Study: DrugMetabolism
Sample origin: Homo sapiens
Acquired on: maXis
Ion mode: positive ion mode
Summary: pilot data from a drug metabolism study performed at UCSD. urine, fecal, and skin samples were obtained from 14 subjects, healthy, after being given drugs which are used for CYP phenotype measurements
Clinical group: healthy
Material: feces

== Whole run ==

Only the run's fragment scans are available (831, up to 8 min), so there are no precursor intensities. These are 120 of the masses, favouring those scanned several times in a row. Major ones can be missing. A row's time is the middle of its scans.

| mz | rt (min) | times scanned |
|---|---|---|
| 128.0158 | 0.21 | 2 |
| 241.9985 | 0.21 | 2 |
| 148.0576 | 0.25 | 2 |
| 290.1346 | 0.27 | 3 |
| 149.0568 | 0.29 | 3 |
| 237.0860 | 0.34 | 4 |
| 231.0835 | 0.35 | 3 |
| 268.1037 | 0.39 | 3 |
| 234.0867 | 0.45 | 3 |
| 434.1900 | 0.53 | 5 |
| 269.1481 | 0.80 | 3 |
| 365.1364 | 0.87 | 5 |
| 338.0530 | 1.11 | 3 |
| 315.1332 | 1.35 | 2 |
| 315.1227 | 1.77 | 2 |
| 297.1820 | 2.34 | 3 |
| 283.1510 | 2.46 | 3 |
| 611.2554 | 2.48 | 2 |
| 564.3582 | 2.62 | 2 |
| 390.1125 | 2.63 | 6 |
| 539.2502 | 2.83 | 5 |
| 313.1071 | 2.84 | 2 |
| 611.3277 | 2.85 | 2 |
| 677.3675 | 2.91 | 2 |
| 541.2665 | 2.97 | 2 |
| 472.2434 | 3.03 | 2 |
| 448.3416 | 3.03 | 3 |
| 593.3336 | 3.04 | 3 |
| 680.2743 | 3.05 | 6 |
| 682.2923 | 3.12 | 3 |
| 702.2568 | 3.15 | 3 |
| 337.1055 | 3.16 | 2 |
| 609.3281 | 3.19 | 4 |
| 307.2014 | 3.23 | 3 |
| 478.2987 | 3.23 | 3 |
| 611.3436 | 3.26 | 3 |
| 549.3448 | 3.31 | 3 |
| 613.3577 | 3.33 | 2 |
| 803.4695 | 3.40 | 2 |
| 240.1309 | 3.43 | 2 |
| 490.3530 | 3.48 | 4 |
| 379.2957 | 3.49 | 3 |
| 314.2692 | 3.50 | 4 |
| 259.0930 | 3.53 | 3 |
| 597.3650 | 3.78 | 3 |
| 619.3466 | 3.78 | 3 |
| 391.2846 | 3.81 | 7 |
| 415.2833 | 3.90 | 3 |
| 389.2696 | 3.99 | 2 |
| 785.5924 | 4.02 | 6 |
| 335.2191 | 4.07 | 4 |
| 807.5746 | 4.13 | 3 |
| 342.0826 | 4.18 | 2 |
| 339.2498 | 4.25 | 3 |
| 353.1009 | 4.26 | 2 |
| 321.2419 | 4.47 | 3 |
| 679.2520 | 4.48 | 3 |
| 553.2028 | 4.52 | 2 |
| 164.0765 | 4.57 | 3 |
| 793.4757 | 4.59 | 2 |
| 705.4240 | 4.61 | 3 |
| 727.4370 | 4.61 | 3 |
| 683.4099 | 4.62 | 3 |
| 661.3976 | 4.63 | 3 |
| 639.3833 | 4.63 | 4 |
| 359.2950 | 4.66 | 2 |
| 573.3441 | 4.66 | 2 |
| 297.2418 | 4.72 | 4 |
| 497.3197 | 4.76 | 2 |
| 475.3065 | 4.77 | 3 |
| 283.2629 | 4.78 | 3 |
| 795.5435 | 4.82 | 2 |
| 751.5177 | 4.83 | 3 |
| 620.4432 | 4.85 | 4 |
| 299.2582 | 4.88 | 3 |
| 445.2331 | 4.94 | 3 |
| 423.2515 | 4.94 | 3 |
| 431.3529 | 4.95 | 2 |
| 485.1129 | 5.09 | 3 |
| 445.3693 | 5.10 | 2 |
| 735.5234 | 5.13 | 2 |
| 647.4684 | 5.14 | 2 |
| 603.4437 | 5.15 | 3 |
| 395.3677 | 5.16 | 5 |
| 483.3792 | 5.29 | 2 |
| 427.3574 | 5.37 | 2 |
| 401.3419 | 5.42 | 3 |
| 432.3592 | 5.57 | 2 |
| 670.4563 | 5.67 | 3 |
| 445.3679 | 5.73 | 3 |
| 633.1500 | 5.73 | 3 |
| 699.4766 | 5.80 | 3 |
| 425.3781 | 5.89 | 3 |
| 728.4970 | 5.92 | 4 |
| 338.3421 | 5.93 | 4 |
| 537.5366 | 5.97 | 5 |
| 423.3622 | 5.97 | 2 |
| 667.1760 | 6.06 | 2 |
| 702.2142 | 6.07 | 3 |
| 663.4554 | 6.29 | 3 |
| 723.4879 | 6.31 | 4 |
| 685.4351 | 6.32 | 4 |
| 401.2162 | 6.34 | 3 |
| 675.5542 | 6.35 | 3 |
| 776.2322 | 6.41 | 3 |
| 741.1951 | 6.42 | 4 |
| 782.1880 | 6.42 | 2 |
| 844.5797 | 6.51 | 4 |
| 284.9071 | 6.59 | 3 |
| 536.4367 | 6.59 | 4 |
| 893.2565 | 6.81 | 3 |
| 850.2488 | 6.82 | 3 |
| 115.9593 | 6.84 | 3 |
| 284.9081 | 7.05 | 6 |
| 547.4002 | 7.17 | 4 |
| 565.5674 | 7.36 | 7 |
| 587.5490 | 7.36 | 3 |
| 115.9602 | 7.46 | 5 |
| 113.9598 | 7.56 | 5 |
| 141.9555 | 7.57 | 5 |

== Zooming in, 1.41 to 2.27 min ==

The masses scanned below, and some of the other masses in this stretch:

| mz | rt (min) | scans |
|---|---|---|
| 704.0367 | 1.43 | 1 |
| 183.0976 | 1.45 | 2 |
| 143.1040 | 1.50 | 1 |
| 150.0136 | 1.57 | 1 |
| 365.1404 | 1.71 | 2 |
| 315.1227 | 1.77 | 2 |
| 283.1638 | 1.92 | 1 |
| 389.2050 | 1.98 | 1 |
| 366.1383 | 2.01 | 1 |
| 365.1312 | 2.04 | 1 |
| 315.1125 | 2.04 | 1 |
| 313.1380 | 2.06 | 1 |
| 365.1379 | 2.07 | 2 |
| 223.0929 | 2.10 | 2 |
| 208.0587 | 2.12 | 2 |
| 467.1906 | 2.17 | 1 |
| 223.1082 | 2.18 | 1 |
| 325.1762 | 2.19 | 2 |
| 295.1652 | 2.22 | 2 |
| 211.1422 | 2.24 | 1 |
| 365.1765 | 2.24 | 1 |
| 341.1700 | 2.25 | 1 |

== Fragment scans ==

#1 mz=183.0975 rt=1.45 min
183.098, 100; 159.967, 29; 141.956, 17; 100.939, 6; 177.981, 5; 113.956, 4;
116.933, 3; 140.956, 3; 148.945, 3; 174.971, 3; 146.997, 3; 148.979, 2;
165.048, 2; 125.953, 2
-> Reads as inorganic or metal-containing ion. A better scan would help confirm this. (p = 0.78)

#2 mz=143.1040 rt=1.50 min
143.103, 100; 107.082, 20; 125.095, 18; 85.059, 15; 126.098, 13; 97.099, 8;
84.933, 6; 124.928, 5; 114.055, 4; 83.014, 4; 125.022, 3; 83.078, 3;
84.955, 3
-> Ion formula probably C6H16NaO2+. Another ion of the same compound would help confirm this.

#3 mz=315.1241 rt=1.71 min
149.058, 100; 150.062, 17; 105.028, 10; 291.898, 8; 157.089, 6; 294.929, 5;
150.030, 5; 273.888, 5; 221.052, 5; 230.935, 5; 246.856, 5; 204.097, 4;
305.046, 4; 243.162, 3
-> Likely Diethylene glycol dibenzoate, O=C(OCCOCCOC(=O)c1ccccc1)c1ccccc1 (C18H18O5, [M+H]+). A better scan would help confirm this. (p = 0.87).
Structure candidates for C18H18O5 [M+H]+, most likely first:
  Diethylene glycol dibenzoate, O=C(OCCOCCOC(=O)c1ccccc1)c1ccccc1, p=87%
  not listed, p=13%
Peaks:
  m/z 149.058 C9H9O2+ (*CCOC(=O)c1ccccc1)

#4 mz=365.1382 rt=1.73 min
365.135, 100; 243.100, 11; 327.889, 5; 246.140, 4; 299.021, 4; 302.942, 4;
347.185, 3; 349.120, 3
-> Ion formula probably C20H22NaO5+. Another ion of the same compound would help confirm this.

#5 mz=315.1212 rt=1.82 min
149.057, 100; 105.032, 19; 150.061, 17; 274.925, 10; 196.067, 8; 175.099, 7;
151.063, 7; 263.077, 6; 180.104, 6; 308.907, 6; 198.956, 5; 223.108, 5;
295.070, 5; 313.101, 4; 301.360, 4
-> Ion formula C18H19O5+; adduct and structure open. A better scan would help confirm this. Much of the strong signal is not assigned to this ion.

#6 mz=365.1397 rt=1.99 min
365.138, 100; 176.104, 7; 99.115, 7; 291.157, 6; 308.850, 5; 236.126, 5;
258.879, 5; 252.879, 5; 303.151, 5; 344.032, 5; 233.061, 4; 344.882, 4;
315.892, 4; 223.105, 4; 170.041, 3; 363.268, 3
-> Ion formula probably C20H22NaO5+. Another ion of the same compound would help confirm this.

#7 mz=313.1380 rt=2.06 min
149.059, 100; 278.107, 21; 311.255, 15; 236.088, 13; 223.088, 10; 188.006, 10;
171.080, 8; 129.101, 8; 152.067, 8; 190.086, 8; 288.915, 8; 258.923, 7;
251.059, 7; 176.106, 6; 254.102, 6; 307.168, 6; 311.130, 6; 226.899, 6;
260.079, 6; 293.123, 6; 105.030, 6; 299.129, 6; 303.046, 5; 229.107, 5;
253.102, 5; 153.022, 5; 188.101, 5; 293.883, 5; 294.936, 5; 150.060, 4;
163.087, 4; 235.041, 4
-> Ion formula probably C14H21N2O6+. A better scan would help confirm this. (p = 0.70).
Peaks:
  m/z 105.030 C2H5N2O3+
  m/z 129.101 C6H13N2O+
  m/z 149.059 C9H9O2+
  m/z 163.087 C9H11N2O+
  m/z 171.080 C12H11O+
  m/z 176.106 C11H14NO+
  m/z 190.086 C11H12NO2+
  m/z 229.107 C11H17O5+ (C3H4N2O lost)
  m/z 254.102 C12H16NO5+ (C2H5NO lost)

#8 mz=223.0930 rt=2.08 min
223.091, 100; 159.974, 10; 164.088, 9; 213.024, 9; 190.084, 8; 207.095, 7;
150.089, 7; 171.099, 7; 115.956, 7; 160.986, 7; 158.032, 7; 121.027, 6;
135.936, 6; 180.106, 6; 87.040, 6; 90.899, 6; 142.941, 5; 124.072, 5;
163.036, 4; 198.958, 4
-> Ion formula probably C10H16NaO4+. A better scan would help confirm this.

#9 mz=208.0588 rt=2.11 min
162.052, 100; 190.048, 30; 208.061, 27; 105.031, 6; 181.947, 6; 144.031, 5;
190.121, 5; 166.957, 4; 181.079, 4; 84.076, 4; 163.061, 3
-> Ion formula C10H10NO4+; adduct and structure open. A better scan would help confirm this.

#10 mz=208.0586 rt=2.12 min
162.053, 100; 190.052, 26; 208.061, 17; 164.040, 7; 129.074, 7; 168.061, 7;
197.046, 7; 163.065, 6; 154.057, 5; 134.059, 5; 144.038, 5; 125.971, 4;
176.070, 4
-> Likely formula C10H9NO4 ([M+H]+, ion C10H10NO4+). A better scan would help confirm this. (p = 0.92).
Peaks:
  m/z 134.059 C8H8NO+ (C2H2O3 lost)
  m/z 162.053 C9H8NO2+ (CH2O2 lost)
  m/z 208.061 precursor

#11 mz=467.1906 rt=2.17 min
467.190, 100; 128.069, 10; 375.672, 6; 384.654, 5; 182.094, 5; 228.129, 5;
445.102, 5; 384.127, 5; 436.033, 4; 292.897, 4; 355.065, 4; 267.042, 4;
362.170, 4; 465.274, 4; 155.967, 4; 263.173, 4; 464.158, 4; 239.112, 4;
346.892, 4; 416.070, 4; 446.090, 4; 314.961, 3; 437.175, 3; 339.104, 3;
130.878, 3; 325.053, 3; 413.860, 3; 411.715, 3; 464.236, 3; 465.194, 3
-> Ion formula probably C21H32NaO10+. Another ion of the same compound would help confirm this.

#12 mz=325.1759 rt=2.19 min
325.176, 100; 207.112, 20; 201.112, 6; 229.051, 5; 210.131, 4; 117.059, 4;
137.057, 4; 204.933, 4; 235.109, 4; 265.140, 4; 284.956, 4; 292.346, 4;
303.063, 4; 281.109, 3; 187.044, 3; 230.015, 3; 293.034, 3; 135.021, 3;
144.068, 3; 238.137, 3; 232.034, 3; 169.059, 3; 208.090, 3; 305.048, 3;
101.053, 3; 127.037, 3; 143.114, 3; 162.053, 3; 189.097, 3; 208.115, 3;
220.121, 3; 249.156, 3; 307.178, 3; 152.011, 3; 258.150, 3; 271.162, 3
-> Ranked ion formulas (unconfirmed): C16H25N2O5+, score 0.08. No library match.

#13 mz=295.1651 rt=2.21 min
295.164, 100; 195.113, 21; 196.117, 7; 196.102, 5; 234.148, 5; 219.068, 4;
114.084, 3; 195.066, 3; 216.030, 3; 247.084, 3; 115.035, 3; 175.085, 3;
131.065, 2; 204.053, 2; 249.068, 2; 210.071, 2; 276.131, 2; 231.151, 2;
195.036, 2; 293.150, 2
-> Ion formula C15H23N2O4+; adduct and structure open. A better scan would help confirm this.

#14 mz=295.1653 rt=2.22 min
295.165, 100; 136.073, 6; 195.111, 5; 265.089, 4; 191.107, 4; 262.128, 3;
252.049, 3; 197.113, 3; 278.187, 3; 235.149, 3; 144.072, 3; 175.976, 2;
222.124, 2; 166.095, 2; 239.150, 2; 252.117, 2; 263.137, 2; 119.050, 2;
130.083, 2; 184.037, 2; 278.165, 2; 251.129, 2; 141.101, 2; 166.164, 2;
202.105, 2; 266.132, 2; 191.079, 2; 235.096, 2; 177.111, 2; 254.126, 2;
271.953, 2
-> Ion formula C15H23N2O4+; adduct and structure open. A better scan would help confirm this. (p = 0.94).
Peaks:
  m/z 119.050 C8H7O+
  m/z 141.101 C7H13N2O+
  m/z 191.079 C10H11N2O2+
  m/z 191.107 C12H15O2+
  m/z 195.111 C10H15N2O2+
  m/z 202.105 C9H16NO4+ (C6H7N lost)
  m/z 235.096 C13H15O4+ (C2H8N2 lost)
  m/z 251.129 C14H19O4+ (CH4N2 lost)
  m/z 263.137 C14H19N2O3+ (CH4O lost)
  m/z 295.165 precursor

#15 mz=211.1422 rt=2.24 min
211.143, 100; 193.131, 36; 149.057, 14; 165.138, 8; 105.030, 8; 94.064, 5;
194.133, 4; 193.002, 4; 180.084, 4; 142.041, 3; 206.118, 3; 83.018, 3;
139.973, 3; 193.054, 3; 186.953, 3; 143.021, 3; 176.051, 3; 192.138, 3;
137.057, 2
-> Ion formula C11H19N2O2+; adduct and structure open. A better scan would help confirm this. (p = 0.96).
Structure candidates for C11H15NO2 [M+NH4]+, most likely first:
  2-(Dimethylamino)ethyl benzoate, CN(C)CCOC(=O)c1ccccc1, p=7%
  N,N-dimethyl-2-phenyl-1,3-dioxolan-2-amine, CN(C)C1(c2ccccc2)OCCO1, p=3%
  not listed, p=90%
Peaks:
  m/z 94.064 C6H8N+
  m/z 165.138 C10H17N2+ (CH2O2 lost)
  m/z 193.131 C11H17N2O+ (H2O lost)
  m/z 211.143 precursor

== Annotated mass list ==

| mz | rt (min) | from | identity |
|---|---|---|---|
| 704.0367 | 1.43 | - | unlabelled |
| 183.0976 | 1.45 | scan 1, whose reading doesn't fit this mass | unlabelled |
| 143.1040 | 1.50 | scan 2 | tentatively C6H16NaO2+ |
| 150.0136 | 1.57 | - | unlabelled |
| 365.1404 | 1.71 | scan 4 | tentatively C20H22NaO5+ |
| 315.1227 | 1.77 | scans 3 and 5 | likely Diethylene glycol dibenzoate, C18H18O5 [M+H]+, usually a lab contaminant |
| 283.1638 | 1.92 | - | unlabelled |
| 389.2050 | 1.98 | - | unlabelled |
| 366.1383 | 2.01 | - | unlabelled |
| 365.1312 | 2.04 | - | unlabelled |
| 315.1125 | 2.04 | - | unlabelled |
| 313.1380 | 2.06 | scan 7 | tentatively C14H21N2O6+ |
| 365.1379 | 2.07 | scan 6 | tentatively C20H22NaO5+ |
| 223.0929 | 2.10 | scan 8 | tentatively C10H16NaO4+ |
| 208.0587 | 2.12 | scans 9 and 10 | probably C10H9NO4 [M+H]+ |
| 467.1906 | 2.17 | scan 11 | tentatively C21H32NaO10+ |
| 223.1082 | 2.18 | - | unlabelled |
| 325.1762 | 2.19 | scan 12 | unlabelled |
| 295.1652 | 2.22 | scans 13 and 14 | probably C15H23N2O4+ |
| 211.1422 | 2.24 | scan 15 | probably C11H19N2O2+ |
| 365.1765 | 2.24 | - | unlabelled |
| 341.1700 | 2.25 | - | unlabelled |